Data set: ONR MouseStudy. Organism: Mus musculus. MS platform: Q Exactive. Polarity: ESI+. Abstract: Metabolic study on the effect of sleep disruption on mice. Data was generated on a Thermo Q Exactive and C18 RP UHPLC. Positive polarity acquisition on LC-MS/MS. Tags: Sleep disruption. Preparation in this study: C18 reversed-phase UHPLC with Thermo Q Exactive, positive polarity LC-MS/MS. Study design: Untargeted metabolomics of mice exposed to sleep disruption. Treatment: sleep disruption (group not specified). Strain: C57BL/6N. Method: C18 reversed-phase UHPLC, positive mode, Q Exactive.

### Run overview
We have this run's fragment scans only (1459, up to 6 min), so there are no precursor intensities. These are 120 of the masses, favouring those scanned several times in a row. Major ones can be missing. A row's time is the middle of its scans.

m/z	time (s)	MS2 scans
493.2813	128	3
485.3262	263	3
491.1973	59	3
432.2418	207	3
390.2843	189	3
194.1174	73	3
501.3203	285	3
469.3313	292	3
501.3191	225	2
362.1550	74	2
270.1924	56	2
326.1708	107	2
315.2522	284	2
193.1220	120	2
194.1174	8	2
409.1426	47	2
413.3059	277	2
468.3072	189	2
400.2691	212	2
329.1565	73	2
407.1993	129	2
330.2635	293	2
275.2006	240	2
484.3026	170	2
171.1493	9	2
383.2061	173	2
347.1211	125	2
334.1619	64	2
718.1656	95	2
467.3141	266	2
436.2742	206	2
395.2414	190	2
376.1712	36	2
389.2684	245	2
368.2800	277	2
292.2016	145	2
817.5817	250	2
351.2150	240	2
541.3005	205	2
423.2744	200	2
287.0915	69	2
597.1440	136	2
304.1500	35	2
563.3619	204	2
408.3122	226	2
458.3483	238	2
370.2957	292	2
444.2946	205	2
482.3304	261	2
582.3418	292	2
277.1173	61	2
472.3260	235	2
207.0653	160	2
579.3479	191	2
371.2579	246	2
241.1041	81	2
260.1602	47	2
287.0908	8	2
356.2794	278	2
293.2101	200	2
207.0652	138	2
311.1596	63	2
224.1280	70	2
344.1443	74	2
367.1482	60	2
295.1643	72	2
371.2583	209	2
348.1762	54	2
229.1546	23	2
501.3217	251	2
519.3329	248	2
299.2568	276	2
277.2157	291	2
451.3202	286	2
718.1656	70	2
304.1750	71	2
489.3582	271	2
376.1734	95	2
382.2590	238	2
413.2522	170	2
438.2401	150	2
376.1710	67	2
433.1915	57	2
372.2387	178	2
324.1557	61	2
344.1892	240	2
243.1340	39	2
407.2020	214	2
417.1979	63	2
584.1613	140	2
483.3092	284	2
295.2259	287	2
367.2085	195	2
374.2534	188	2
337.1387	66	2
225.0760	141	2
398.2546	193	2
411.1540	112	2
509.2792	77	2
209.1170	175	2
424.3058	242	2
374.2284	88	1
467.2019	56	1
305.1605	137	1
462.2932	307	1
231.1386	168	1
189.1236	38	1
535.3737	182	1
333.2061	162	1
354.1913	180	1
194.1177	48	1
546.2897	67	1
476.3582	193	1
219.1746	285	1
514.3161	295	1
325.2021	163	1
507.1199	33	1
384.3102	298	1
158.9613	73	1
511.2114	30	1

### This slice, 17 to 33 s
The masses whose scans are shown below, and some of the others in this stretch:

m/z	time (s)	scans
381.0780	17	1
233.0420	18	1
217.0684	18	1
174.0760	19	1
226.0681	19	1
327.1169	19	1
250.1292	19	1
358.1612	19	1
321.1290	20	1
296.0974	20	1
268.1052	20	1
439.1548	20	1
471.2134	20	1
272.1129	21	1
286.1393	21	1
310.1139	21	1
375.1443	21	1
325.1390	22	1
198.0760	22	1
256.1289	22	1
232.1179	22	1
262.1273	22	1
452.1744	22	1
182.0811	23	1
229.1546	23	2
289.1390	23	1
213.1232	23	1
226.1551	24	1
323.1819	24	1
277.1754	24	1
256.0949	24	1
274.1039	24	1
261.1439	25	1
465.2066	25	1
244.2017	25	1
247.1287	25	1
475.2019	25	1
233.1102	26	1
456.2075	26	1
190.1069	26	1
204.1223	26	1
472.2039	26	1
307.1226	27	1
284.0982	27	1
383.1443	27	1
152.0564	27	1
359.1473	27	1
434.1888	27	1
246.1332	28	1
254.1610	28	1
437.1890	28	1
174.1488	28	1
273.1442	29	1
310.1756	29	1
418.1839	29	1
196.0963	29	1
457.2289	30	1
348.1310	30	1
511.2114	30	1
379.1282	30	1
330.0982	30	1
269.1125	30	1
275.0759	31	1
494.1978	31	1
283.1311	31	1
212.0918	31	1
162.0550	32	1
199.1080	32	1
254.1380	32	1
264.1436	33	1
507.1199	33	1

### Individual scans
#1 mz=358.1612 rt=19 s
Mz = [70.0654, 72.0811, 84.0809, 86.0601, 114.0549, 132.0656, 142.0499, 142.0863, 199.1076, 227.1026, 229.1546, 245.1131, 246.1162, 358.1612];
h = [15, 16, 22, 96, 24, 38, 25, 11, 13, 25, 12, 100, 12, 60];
Ion C15H24N3O7+, likely [M+H]+ of C15H23N3O7; structure open.
Fragment ions:
- 70.0654 C4H8N+
- 72.0811 C4H10N+
- 84.0809 C5H10N+
- 86.0601 C4H8NO+
- 114.0549 C5H8NO2+
- 132.0656 C5H10NO3+
- 142.0499 C6H8NO3+
- 142.0863 C7H12NO2+
- 199.1076 C9H15N2O3+ (C6H9NO4 lost)
- 227.1026 C10H15N2O4+ (C5H9NO3 lost)
- 229.1546 C11H21N2O3+ (C4H3NO4 lost)
- 245.1131 C10H17N2O5+ (C5H7NO2 lost)
- 358.1612 C15H24N3O7+ precursor
Chance of each structure for C15H23N3O7 [M+H]+:
- O=C(O)C1CC(O)CN1C(=O)C1CC(O)CN1C(=O)C1CC(O)CN1 0.23
- CCC(=O)NCC(=O)N1CC(O)CC1C(=O)N1CC(O)CC1C(=O)O (in silico) 0.04
- none of these 0.73

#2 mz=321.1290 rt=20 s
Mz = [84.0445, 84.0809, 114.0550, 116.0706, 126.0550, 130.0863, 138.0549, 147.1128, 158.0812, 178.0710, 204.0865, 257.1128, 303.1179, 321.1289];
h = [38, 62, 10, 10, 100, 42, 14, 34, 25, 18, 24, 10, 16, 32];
Ion C12H21N2O8+, likely [M+H]+ of C12H20N2O8; structure open.
Fragment ions:
- 84.0445 C4H6NO+
- 84.0809 C5H10N+
- 114.0550 C5H8NO2+
- 116.0706 C5H10NO2+
- 126.0550 C6H8NO2+ (C6H13NO6 lost)
- 130.0863 C6H12NO2+ (C6H9NO6 lost)
- 138.0549 C7H8NO2+ (C5H13NO6 lost)
- 147.1128 C6H15N2O2+ (C6H6O6 lost)
- 158.0812 C7H12NO3+ (C5H9NO5 lost)
- 178.0710 C6H12NO5+ (C6H9NO3 lost)
- 204.0865 C8H14NO5+ (C4H7NO3 lost)
- 257.1128 C11H17N2O5+ (CH2O2 + H2O lost)
- 303.1179 C12H19N2O7+ (H2O lost)
- 321.1289 C12H21N2O8+ precursor

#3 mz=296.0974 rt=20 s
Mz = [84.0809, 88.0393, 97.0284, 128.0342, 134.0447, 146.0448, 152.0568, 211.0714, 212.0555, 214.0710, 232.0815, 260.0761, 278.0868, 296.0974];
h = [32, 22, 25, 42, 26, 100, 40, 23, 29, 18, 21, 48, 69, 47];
Ion C10H18NO9+, likely [M+H]+ of C10H17NO9; structure open. Class: Carboxylic acids and derivatives.
Fragment ions:
- 84.0809 C5H10N+
- 88.0393 C3H6NO2+
- 97.0284 C5H5O2+ (C5H13NO7 lost)
- 128.0342 C5H6NO3+ (C5H12O6 lost)
- 134.0447 C4H8NO4+ (C6H10O5 lost)
- 146.0448 C5H8NO4+ (C5H10O5 lost)
- 212.0555 C9H10NO5+
- 214.0710 C9H12NO5+
- 232.0815 C9H14NO6+ (CH2O2 + H2O lost)
- 260.0761 C10H14NO7+ (2 H2O lost)
- 278.0868 C10H16NO8+ (H2O lost)
- 296.0974 C10H18NO9+ precursor
Chance of each structure for C10H17NO9 [M+H]+:
- O=C(O)CC(NCC1(O)OC(CO)C(O)C1O)C(=O)O 0.11
- O=C(O)CC(NCC(=O)C(O)C(O)C(O)CO)C(=O)O 0.05
- none of these 0.84

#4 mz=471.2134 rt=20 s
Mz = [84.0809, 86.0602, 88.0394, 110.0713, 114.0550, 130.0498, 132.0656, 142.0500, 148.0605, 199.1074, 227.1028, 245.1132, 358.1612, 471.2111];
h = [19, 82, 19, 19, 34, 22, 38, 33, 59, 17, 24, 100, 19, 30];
Fragments with one fitting formula: 142.0500 C6H8NO3+, 132.0656 C5H10NO3+, 130.0498 C5H8NO3+, 114.0550 C5H8NO2+, 88.0394 C3H6NO2+, 86.0602 C4H8NO+, 84.0809 C5H10N+. Often a marker: 84.0809 (lysine or pipecolate immonium); isomers are possible.

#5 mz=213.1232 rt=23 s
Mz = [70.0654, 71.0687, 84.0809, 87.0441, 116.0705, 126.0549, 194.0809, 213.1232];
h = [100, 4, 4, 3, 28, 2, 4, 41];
[M+H]+ of C10H16N2O3; probably Pro-Pro, O=C(O)C1CCCN1C(=O)C1CCCN1 or a near isomer. Class: Carboxylic acids and derivatives.
Fragment ions:
- 70.0654 C4H8N+ (C6H9NO3 lost)
- 116.0705 C5H10NO2+ (C5H7NO lost)
- 213.1232 C10H17N2O3+ precursor

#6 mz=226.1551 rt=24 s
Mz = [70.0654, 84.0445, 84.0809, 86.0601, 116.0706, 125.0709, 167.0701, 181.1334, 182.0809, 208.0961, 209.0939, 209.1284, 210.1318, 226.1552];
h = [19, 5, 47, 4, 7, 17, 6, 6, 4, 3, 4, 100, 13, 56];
Ion C11H20N3O2+, likely [M+H]+ of C11H19N3O2; structure open. Class: Carboxylic acids and derivatives.
Fragment ions:
- 70.0654 C4H8N+ (C7H12N2O2 lost)
- 84.0445 C4H6NO+ (C7H14N2O lost)
- 84.0809 C5H10N+ (C6H10N2O2 lost)
- 116.0706 C5H10NO2+ (C6H10N2 lost)
- 125.0709 C6H9N2O+ (C5H11NO lost)
- 181.1334 C10H17N2O+ (CH3NO lost)
- 209.1284 C11H17N2O2+ (NH3 lost)
- 226.1552 C11H20N3O2+ precursor
Chance of each structure for C11H19N3O2 [M+H]+:
- NCCCCC1NC(=O)C2CCCN2C1=O 0.40
- none of these 0.60

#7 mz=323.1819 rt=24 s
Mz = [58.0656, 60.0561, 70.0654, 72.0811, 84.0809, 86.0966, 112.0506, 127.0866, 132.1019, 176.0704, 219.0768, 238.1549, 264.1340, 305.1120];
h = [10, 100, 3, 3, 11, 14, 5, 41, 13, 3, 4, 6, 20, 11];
Fragments with one fitting formula: 86.0966 C5H12N+, 84.0809 C5H10N+, 58.0656 C3H8N+.

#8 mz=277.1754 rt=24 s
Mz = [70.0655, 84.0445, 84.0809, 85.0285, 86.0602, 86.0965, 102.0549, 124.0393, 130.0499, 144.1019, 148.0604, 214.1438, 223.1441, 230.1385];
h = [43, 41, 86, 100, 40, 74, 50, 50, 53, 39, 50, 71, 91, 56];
Ion C12H25N2O5+, likely [M+H]+ of C12H24N2O5; structure open.
Fragment ions:
- 70.0655 C4H8N+
- 84.0445 C4H6NO+ (C8H19NO4 lost)
- 84.0809 C5H10N+ (C7H15NO5 lost)
- 85.0285 C4H5O2+ (C8H20N2O3 lost)
- 86.0602 C4H8NO+ (C8H17NO4 lost)
- 86.0965 C5H12N+ (C7H13NO5 lost)
- 102.0549 C4H8NO2+ (C8H17NO3 lost)
- 124.0393 C6H6NO2+
- 130.0499 C5H8NO3+ (C7H17NO2 lost)
- 144.1019 C7H14NO2+ (C5H11NO3 lost)
- 148.0604 C5H10NO4+ (C7H15NO lost)
- 214.1438 C11H20NO3+ (CH5NO2 lost)
- 223.1441 C12H19N2O2+ (3 H2O lost)
- 230.1385 C11H20NO4+ (CH5NO lost)

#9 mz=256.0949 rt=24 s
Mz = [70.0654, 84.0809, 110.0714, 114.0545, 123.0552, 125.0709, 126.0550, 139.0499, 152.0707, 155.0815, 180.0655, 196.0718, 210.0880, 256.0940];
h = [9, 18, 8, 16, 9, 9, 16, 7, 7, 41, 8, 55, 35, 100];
Ion C10H14N3O5+, likely [M+H]+ of C10H13N3O5; structure open.
Fragment ions:
- 70.0654 C4H8N+ (C6H6N2O5 lost)
- 84.0809 C5H10N+ (C5H4N2O5 lost)
- 110.0714 C5H8N3+ (C5H6O5 lost)
- 114.0545 C5H8NO2+ (C5H6N2O3 lost)
- 123.0552 C6H7N2O+ (C4H7NO4 lost)
- 125.0709 C6H9N2O+ (C4H5NO4 lost)
- 126.0550 C6H8NO2+ (C4H6N2O3 lost)
- 139.0499 C6H7N2O2+ (C4H7NO3 lost)
- 152.0707 C8H10NO2+ (C2H4N2O3 lost)
- 155.0815 C7H11N2O2+ (C3H3NO3 lost)
- 180.0655 C9H10NO3+ (CH4N2O2 lost)
- 196.0718 C8H10N3O3+ (C2H4O2 lost)
- 210.0880 C9H12N3O3+ (CH2O2 lost)
- 256.0940 C10H14N3O5+ precursor

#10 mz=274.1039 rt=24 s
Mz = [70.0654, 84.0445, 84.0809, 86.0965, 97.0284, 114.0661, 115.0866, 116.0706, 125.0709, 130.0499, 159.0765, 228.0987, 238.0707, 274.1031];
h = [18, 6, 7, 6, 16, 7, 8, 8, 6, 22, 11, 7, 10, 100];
Ion C10H16N3O6+, likely [M+H]+ of C10H15N3O6; structure open.
Fragment ions:
- 70.0654 C4H8N+
- 84.0445 C4H6NO+ (C6H10N2O5 lost)
- 84.0809 C5H10N+ (C5H6N2O6 lost)
- 86.0965 C5H12N+ (C5H4N2O6 lost)
- 97.0284 C5H5O2+ (C5H11N3O4 lost)
- 114.0661 C4H8N3O+ (C6H8O5 lost)
- 115.0866 C5H11N2O+ (C5H5NO5 lost)
- 116.0706 C5H10NO2+ (C5H6N2O4 lost)
- 125.0709 C6H9N2O+ (C4H7NO5 lost)
- 130.0499 C5H8NO3+ (C5H8N2O3 lost)
- 159.0765 C6H11N2O3+ (C4H5NO3 lost)
- 228.0987 C9H14N3O4+ (CH2O2 lost)
- 274.1031 C10H16N3O6+ precursor

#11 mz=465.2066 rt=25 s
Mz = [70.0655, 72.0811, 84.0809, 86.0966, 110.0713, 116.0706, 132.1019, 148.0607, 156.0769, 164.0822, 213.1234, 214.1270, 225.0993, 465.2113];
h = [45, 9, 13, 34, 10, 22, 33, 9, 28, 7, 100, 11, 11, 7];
Fragments with one fitting formula: 116.0706 C5H10NO2+, 86.0966 C5H12N+, 84.0809 C5H10N+, 72.0811 C4H10N+, 70.0655 C4H8N+. Often a marker: 86.0966 (leucine or isoleucine immonium), 70.0655 (proline immonium); isomers are possible.

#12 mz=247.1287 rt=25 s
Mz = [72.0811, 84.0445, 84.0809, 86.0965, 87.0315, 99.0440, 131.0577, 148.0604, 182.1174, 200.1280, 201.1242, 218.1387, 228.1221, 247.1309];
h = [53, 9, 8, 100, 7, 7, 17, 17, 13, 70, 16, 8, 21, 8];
Tentatively aspartylleucine, CC(C)CC(NC(=O)C(N)CC(=O)O)C(=O)O or a related isomer (C10H18N2O5, [M+H]+). Class: Carboxylic acids and derivatives.
Fragment ions:
- 72.0811 C4H10N+ (C6H9NO5 lost)
- 84.0445 C4H6NO+ (C6H13NO4 lost)
- 84.0809 C5H10N+ (C5H9NO5 lost)
- 86.0965 C5H12N+ (C5H7NO5 lost)
- 99.0440 C5H7O2+ (C5H12N2O3 lost)
- 148.0604 C5H10NO4+ (C5H9NO lost)
- 201.1242 C9H17N2O3+ (CH2O2 lost)
- 247.1309 C10H19N2O5+ precursor

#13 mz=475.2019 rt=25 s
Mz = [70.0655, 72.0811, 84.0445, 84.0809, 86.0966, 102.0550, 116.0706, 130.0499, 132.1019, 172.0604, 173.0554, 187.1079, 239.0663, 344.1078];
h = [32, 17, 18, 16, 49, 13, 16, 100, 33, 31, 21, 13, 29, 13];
Fragments with one fitting formula: 173.0554 C6H9N2O4+, 130.0499 C5H8NO3+, 116.0706 C5H10NO2+, 102.0550 C4H8NO2+, 86.0966 C5H12N+, 84.0809 C5H10N+, 84.0445 C4H6NO+, 72.0811 C4H10N+, 70.0655 C4H8N+. Often a marker: 86.0966 (leucine or isoleucine immonium), 84.0809 (lysine or pipecolate immonium), 84.0445 (glutamate or glutamine fragment); isomers are possible.

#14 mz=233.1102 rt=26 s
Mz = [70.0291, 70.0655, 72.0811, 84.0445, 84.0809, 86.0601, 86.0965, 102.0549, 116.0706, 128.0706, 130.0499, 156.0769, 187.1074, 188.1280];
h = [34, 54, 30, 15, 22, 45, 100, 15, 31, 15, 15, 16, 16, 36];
Fragments with one fitting formula: 72.0811 C4H10N+, 70.0655 C4H8N+. Often a marker: 70.0655 (proline immonium); isomers are possible.

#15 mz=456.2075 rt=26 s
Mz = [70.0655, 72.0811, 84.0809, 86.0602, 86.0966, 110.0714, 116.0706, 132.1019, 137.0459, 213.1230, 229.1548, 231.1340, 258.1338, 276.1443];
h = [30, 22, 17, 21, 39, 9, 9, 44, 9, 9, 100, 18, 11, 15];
Ion C18H34NO12+, likely [M+H]+ of C18H33NO12; structure open. This scan alone may not settle the call.
Fragment ions:
- 70.0655 C4H8N+
- 72.0811 C4H10N+
- 84.0809 C5H10N+
- 86.0602 C4H8NO+
- 86.0966 C5H12N+
- 116.0706 C5H10NO2+
- 132.1019 C6H14NO2+
- 258.1338 C12H20NO5+ (C6H14O7 lost)
- 276.1443 C12H22NO6+ (C6H12O6 lost)
Chance of each structure for C18H33NO12 [M+H]+:
- CC(C)CC(NCC1(O)OC(CO)C(OC2OC(CO)C(O)C(O)C2O)C1O)C(=O)O 0.09
- CC(C)CC(NCC1(O)OCC(O)C(OC2OC(CO)C(O)C(O)C2O)C1O)C(=O)O 0.07
- none of these 0.84

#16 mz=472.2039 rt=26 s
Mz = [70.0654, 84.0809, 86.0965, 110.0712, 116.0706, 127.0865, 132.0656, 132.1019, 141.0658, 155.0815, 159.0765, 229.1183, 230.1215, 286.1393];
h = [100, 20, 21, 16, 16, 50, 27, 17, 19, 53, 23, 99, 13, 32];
Fragments with one fitting formula: 141.0658 C6H9N2O2+, 132.0656 C5H10NO3+, 116.0706 C5H10NO2+, 86.0965 C5H12N+, 84.0809 C5H10N+, 70.0654 C4H8N+. Often a marker: 86.0965 (leucine or isoleucine immonium), 84.0809 (lysine or pipecolate immonium), 70.0654 (proline immonium); isomers are possible.

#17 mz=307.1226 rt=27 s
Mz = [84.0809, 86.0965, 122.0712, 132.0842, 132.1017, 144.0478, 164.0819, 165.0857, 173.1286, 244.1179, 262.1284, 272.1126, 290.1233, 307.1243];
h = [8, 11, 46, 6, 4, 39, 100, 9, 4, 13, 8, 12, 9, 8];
Ion C14H19N4O2S+, likely [M]+ of C14H19N4O2S; structure open.
Fragment ions:
- 84.0809 C5H10N+
- 86.0965 C5H12N+
- 122.0712 C6H8N3+ (C8H11NO2S lost)
- 132.0842 C6H14NS+ (C8H5N3O2 lost)
- 132.1017 C6H14NO2+ (C8H5N3S lost)
- 144.0478 C6H10NOS+ (C8H9N3O lost)
- 164.0819 C8H10N3O+ (C6H9NOS lost)
- 307.1243 C14H19N4O2S+ precursor
Chance of each structure for C14H19N4O2S [M]+:
- CC(=O)Nc1nc(C)ncc1C[n+]1csc(CCO)c1C (in silico) 0.16
- CC(=O)OCCc1sc[n+](Cc2cnc(C)nc2N)c1C 0.08
- CC(=O)Nc1ccc(C[n+]2csc(CCO)c2C)c(N)n1 0.05
- none of these 0.71

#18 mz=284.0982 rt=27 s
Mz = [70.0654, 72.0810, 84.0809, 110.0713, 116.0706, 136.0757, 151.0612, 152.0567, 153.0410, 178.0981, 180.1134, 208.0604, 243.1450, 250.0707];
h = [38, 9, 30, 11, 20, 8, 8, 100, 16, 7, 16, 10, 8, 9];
Ion formula probably C10H14N5O5+. This scan alone may not settle the call.
Fragment ions:
- 70.0654 C4H8N+
- 72.0810 C4H10N+
- 84.0809 C5H10N+
- 110.0713 C5H8N3+ (C5H6N2O5 lost)
- 116.0706 C5H10NO2+ (C5H4N4O3 lost)
- 136.0757 C8H10NO+ (C2H4N4O4 lost)
- 151.0612 C6H7N4O+ (C4H7NO4 lost)
- 152.0567 C5H6N5O+ (C5H8O4 lost)
- 153.0410 C5H5N4O2+ (C5H9NO3 lost)
- 178.0981 C9H12N3O+ (CH2N2O4 lost)
- 180.1134 C9H14N3O+ (CN2O4 lost)
Chance of each structure for C10H13N5O5 [M+H]+:
- Guanosine, Nc1nc2c(ncn2C2OC(CO)C(O)C2O)c(=O)[nH]1 0.17
- none of these 0.83

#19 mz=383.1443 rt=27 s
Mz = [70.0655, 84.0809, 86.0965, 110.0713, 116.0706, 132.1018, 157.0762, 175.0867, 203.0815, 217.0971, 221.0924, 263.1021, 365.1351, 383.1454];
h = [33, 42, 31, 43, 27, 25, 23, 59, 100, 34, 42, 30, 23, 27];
Ion formula probably C17H23N2O8+.
Fragment ions:
- 70.0655 C4H8N+
- 84.0809 C5H10N+
- 86.0965 C5H12N+
- 116.0706 C5H10NO2+
- 132.1018 C6H14NO2+
- 157.0762 C10H9N2+
- 175.0867 C10H11N2O+
- 203.0815 C11H11N2O2+ (C6H12O6 lost)
- 217.0971 C12H13N2O2+ (C5H10O6 lost)
- 221.0924 C11H13N2O3+ (C6H10O5 lost)
- 263.1021 C13H15N2O4+ (C4H8O4 lost)
- 365.1351 C17H21N2O7+ (H2O lost)
- 383.1454 C17H23N2O8+ precursor

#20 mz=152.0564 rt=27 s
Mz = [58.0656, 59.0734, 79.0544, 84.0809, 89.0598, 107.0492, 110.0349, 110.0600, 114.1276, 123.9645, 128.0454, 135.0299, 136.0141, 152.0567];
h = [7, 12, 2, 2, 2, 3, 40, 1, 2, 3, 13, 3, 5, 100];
The ion is C5H6N5O+.
Fragment ions:
- 110.0349 C4H4N3O+ (CH2N2 lost)
- 135.0299 C5H3N4O+ (NH3 lost)
- 152.0567 C5H6N5O+ precursor

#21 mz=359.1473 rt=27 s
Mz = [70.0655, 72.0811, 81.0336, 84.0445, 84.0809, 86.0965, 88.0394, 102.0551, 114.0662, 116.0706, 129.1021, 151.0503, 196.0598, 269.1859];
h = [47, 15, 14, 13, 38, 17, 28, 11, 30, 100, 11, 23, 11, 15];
Fragments with one fitting formula: 116.0706 C5H10NO2+, 102.0551 C4H8NO2+, 88.0394 C3H6NO2+, 86.0965 C5H12N+, 84.0809 C5H10N+, 84.0445 C4H6NO+, 72.0811 C4H10N+, 70.0655 C4H8N+. Often a marker: 86.0965 (leucine or isoleucine immonium), 84.0809 (lysine or pipecolate immonium), 70.0655 (proline immonium); isomers are possible.

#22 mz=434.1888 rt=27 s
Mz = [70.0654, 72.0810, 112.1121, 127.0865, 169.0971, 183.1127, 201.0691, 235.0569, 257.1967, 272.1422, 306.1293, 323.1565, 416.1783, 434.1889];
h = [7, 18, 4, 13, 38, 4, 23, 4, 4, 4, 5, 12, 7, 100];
Ion C17H32N5O4S2+, likely [M+H]+ of C17H31N5O4S2; structure open. Class: Carboxylic acids and derivatives.
Fragment ions:
- 70.0654 C4H8N+
- 72.0810 C4H10N+
- 112.1121 C7H14N+
- 127.0865 C6H11N2O+
- 169.0971 C8H13N2O2+
- 183.1127 C9H15N2O2+
- 257.1967 C12H25N4O2+ (C5H7NO2S2 lost)
- 272.1422 C12H22N3O2S+ (C5H10N2O2S lost)
- 306.1293 C12H24N3O2S2+ (C5H8N2O2 lost)
- 323.1565 C12H27N4O2S2+ (C5H5NO2 lost)
- 416.1783 C17H30N5O3S2+ (H2O lost)
- 434.1889 C17H32N5O4S2+ precursor

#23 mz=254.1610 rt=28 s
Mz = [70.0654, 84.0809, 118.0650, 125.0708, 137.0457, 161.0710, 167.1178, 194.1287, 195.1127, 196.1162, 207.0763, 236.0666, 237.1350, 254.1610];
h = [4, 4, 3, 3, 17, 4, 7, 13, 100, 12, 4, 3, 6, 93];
Ion C11H20N5O2+, likely [M+H]+ of C11H19N5O2; structure open. Class: Carboxylic acids and derivatives.
Fragment ions:
- 137.0457 C5H5N4O+ (C6H15NO lost)
- 167.1178 C9H15N2O+ (C2H5N3O lost)
- 194.1287 C10H16N3O+ (CH4N2O lost)
- 195.1127 C10H15N2O2+ (CH5N3 lost)
- 237.1350 C11H17N4O2+ (NH3 lost)
- 254.1610 C11H20N5O2+ precursor
Chance of each structure for C11H19N5O2 [M+H]+:
- Verpacamide A, NC(N)=NCCCC1NC(=O)C2CCCN2C1=O 0.51
- none of these 0.49

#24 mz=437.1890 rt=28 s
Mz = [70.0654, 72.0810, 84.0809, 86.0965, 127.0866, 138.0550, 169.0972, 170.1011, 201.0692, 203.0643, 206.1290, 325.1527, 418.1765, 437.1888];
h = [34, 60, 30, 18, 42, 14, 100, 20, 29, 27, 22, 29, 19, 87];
Fragments with one fitting formula: 86.0965 C5H12N+, 84.0809 C5H10N+, 72.0810 C4H10N+, 70.0654 C4H8N+. Often a marker: 86.0965 (leucine or isoleucine immonium), 84.0809 (lysine or pipecolate immonium), 70.0654 (proline immonium); isomers are possible. Formula candidates: C25H29N2O3S+ 0.34; C19H30N2NaO8+ 0.11.

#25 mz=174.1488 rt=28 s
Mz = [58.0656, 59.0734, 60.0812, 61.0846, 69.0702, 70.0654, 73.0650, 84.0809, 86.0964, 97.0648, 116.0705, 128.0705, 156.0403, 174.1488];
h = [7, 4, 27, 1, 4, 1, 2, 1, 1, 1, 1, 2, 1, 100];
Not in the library, but it fragments like Valine betaine (CC(C)C(C(=O)[O-])[N+](C)(C)C) offset by +14.0157 = +CH2. Likely C9H19NO2, observed as [M+H]+. Most simply one more CH2 (methylated form or homolog), position undetermined. Treat the relationship as a lead only.
Fragment ions:
- 58.0656 C3H8N+ (C6H12O2 lost)
- 60.0812 C3H10N+ (C6H10O2 lost)
- 69.0702 C5H9+ (C4H11NO2 lost)
- 73.0650 C4H9O+ (C5H11NO lost)
- 86.0964 C5H12N+ (C4H8O2 lost)
- 174.1488 C9H20NO2+ precursor

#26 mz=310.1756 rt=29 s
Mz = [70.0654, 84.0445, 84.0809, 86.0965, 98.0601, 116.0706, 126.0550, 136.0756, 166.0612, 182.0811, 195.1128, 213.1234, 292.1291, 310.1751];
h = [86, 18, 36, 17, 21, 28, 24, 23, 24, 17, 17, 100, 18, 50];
Tentatively Pro-Pro-Pro, O=C(O)C1CCCN1C(=O)C1CCCN1C(=O)C1CCCN1 or a related isomer (C15H23N3O4, [M+H]+).
Fragment ions:
- 70.0654 C4H8N+
- 84.0445 C4H6NO+
- 84.0809 C5H10N+
- 86.0965 C5H12N+
- 98.0601 C5H8NO+
- 116.0706 C5H10NO2+ (C10H14N2O2 lost)
- 126.0550 C6H8NO2+ (C9H16N2O2 lost)
- 136.0756 C8H10NO+ (C7H14N2O3 lost)
- 166.0612 C7H8N3O2+ (C8H16O2 lost)
- 182.0811 C9H12NO3+ (C6H12N2O lost)
- 195.1128 C10H15N2O2+ (C5H9NO2 lost)
- 213.1234 C10H17N2O3+ (C5H7NO lost)
- 310.1751 C15H24N3O4+ precursor

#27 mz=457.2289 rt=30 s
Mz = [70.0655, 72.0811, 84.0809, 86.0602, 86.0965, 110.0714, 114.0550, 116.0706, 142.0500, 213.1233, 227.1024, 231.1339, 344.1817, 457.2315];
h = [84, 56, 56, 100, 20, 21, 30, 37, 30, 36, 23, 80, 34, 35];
Ion C20H33N4O8+, likely [M+H]+ of C20H32N4O8; structure open.
Fragment ions:
- 70.0655 C4H8N+
- 72.0811 C4H10N+
- 84.0809 C5H10N+
- 86.0602 C4H8NO+
- 86.0965 C5H12N+
- 110.0714 C5H8N3+
- 114.0550 C5H8NO2+
- 116.0706 C5H10NO2+
- 142.0500 C6H8NO3+
- 213.1233 C10H17N2O3+
- 227.1024 C10H15N2O4+
- 231.1339 C10H19N2O4+
- 344.1817 C15H26N3O6+ (C5H7NO2 lost)
- 457.2315 C20H33N4O8+ precursor

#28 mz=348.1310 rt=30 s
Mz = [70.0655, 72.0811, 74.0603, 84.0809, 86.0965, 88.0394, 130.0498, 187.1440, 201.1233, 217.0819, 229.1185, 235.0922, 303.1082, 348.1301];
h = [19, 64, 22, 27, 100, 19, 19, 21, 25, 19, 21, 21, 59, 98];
Elutes with scan 26, and the two masses fit one molecule, C15H23N3O4, as [M+H]+ there and [M+K]+ here. Without that clue: Ion formula probably C14H22NO9+. This scan alone may not settle the call.
Fragment ions:
- 303.1082 C13H19O8+ (CH3NO lost)
- 348.1301 C14H22NO9+ precursor

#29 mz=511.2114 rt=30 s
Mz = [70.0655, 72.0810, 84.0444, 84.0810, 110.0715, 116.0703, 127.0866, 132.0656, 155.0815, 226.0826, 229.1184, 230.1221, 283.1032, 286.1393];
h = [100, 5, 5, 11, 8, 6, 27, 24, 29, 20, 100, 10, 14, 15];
Ion formula probably C21H31N6O9+.
Fragment ions:
- 70.0655 C4H8N+
- 72.0810 C4H10N+
- 84.0444 C4H6NO+
- 84.0810 C5H10N+
- 110.0715 C5H8N3+
- 116.0703 C5H10NO2+
- 127.0866 C6H11N2O+
- 132.0656 C5H10NO3+
- 155.0815 C7H11N2O2+
- 226.0826 C9H12N3O4+
- 286.1393 C12H20N3O5+

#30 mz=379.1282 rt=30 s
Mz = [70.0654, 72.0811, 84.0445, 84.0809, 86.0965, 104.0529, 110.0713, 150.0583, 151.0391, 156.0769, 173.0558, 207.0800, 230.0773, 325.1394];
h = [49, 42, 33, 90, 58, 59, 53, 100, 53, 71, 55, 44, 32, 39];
Ion C13H23N4O7S+, likely [M+H]+ of C13H22N4O7S; structure open. Class: Polypeptides.
Fragment ions:
- 70.0654 C4H8N+
- 72.0811 C4H10N+
- 84.0445 C4H6NO+
- 84.0809 C5H10N+
- 86.0965 C5H12N+
- 104.0529 C4H10NS+
- 110.0713 C5H8N3+
- 150.0583 C5H12NO2S+
- 151.0391 C8H7O3+
- 156.0769 C6H10N3O2+
- 173.0558 C6H9N2O4+
- 207.0800 C7H15N2O3S+ (C6H8N2O4 lost)
- 230.0773 C8H12N3O5+ (C5H11NO2S lost)

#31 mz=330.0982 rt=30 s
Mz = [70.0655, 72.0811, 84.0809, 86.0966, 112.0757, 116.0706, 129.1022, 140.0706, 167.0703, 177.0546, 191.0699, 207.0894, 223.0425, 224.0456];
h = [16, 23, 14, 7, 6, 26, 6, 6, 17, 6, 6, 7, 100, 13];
Fragments with one fitting formula: 116.0706 C5H10NO2+, 86.0966 C5H12N+, 84.0809 C5H10N+, 72.0811 C4H10N+, 70.0655 C4H8N+. Often a marker: 70.0655 (proline immonium); isomers are possible.

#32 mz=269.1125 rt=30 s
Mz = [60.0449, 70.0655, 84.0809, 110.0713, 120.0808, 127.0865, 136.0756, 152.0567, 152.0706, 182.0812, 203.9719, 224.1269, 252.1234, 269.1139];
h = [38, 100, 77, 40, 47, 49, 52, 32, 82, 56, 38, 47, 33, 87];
[M+H]+ of C12H16N2O5; probably Ser-Tyr, NC(CO)C(=O)NC(Cc1ccc(O)cc1)C(=O)O or a near isomer. Class: Carboxylic acids and derivatives.
Fragment ions:
- 60.0449 C2H6NO+
- 70.0655 C4H8N+ (C8H9NO5 lost)
- 84.0809 C5H10N+ (C7H7NO5 lost)
- 120.0808 C8H10N+ (C4H7NO5 lost)
- 127.0865 C6H11N2O+ (C6H6O4 lost)
- 136.0756 C8H10NO+ (C4H7NO4 lost)
- 152.0706 C8H10NO2+ (C4H7NO3 lost)
- 182.0812 C9H12NO3+ (C3H5NO2 lost)
- 269.1139 C12H17N2O5+ precursor
Chance of each structure for C12H16N2O5 [M+H]+:
- Ser-Tyr, NC(CO)C(=O)NC(Cc1ccc(O)cc1)C(=O)O 0.39
- none of these 0.61

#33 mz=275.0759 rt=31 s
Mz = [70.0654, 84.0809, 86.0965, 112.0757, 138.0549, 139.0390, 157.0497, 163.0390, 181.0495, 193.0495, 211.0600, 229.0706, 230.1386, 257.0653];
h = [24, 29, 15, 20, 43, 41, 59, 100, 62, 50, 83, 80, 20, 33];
Ion C10H12N4NaO4+, likely [M+Na]+ of C10H12N4O4; structure open. This scan alone may not settle the call.
Fragment ions:
- 70.0654 C4H8N+
- 84.0809 C5H10N+ (C5H2N3NaO4 lost)
- 112.0757 C6H10NO+ (C4H2N3NaO3 lost)
- 138.0549 C7H8NO2+ (C3H4N3NaO2 lost)
- 139.0390 C7H7O3+ (C3H5N4NaO lost)
- 157.0497 C7H9O4+ (C3H3N4Na lost)
- 211.0600 C9H8N4NaO+ (CH2O2 + H2O lost)
- 229.0706 C9H10N4NaO2+ (CH2O2 lost)
- 257.0653 C10H10N4NaO3+ (H2O lost)
Chance of each structure for C10H12N4O4 [M+Na]+:
- Deoxyinosine, O=c1[nH]cnc2c1ncn2C1CC(O)C(CO)O1 0.20
- none of these 0.80

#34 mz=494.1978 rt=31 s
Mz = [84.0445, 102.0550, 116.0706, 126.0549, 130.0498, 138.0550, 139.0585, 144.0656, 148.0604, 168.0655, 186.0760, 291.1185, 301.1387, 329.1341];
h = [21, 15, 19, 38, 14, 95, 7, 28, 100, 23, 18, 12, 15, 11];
Tentatively CC(=O)NC1C(O)OC(CO)C(O)C1OC(C)C(=O)NC(C)C(=O)NC(CCC(=O)O)C(=O)O or a related isomer (C19H31N3O12, [M+H]+).
Fragment ions:
- 84.0445 C4H6NO+
- 102.0550 C4H8NO2+
- 116.0706 C5H10NO2+
- 126.0549 C6H8NO2+
- 130.0498 C5H8NO3+
- 138.0550 C7H8NO2+
- 144.0656 C6H10NO3+
- 148.0604 C5H10NO4+
- 168.0655 C8H10NO3+
- 186.0760 C8H12NO4+
- 291.1185 C11H19N2O7+
- 301.1387 C13H21N2O6+ (C6H11NO6 lost)
- 329.1341 C14H21N2O7+ (C5H11NO5 lost)

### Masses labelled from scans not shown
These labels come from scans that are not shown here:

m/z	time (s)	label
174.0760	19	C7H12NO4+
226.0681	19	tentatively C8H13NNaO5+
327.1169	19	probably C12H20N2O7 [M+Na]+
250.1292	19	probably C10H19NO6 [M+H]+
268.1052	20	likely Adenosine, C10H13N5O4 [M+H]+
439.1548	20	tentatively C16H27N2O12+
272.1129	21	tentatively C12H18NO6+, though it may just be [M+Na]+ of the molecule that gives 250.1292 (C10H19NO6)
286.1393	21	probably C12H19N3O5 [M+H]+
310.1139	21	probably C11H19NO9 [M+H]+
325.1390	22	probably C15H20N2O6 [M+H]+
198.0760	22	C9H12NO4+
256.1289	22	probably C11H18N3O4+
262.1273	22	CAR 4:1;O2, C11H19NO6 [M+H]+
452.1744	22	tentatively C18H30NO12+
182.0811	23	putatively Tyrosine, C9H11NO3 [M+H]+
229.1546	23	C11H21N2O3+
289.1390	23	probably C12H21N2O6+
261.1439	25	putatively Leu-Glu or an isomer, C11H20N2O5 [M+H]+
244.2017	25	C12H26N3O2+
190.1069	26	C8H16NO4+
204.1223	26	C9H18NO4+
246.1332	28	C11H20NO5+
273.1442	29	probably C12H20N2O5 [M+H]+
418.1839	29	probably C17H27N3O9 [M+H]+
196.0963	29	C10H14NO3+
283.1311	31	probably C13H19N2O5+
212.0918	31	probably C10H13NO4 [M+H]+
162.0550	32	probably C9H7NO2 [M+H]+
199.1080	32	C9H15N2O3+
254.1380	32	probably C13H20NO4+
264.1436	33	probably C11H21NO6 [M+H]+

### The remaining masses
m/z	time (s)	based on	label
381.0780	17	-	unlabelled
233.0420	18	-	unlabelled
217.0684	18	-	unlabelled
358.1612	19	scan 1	probably C15H23N3O7 [M+H]+
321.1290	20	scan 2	probably C12H20N2O8 [M+H]+
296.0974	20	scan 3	probably C10H17NO9 [M+H]+
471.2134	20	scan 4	unlabelled
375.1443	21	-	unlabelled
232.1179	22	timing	probably [M+H-H2O]+ of the molecule that gives 250.1292 (C10H19NO6)
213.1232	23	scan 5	likely Pro-Pro or an isomer, C10H16N2O3 [M+H]+
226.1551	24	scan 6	probably C11H19N3O2 [M+H]+
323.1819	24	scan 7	unlabelled
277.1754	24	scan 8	probably C12H24N2O5 [M+H]+
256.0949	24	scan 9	probably C10H13N3O5 [M+H]+
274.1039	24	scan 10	probably C10H15N3O6 [M+H]+
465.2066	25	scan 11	unlabelled
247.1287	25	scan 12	tentatively aspartylleucine or an isomer, C10H18N2O5 [M+H]+
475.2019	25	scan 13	unlabelled
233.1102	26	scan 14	unlabelled
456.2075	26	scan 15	probably C18H33NO12 [M+H]+
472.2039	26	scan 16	unlabelled
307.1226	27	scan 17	probably C14H19N4O2S [M]+
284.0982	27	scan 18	tentatively C10H14N5O5+
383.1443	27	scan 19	tentatively C17H23N2O8+
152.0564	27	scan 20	C5H6N5O+
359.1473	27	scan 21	unlabelled
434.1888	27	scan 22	probably C17H31N5O4S2 [M+H]+
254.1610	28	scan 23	probably C11H19N5O2 [M+H]+
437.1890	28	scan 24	unlabelled
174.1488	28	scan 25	probably C9H19NO2 [M+H]+
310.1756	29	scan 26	tentatively Pro-Pro-Pro or an isomer, C15H23N3O4 [M+H]+
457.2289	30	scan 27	probably C20H32N4O8 [M+H]+
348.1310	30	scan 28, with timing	tentatively C14H22NO9+, though it may just be [M+K]+ of the molecule that gives 310.1756 (tentatively Pro-Pro-Pro or an isomer)
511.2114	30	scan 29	tentatively C21H31N6O9+
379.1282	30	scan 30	probably C13H22N4O7S [M+H]+
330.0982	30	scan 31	unlabelled
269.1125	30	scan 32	likely Ser-Tyr or an isomer, C12H16N2O5 [M+H]+
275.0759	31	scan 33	probably C10H12N4O4 [M+Na]+
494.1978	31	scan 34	tentatively CC(=O)NC1C(O)OC(CO)C(O)C1OC(C)C(=O)NC(C)C(=O)NC(CCC(=O)O)C(=O)O or an isomer, C19H31N3O12 [M+H]+
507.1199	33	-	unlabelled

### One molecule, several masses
- At 19 s, 2 masses probably come from one molecule, C10H19NO6: 250.1292 [M+H]+ and 232.1179 [M+H-H2O]+.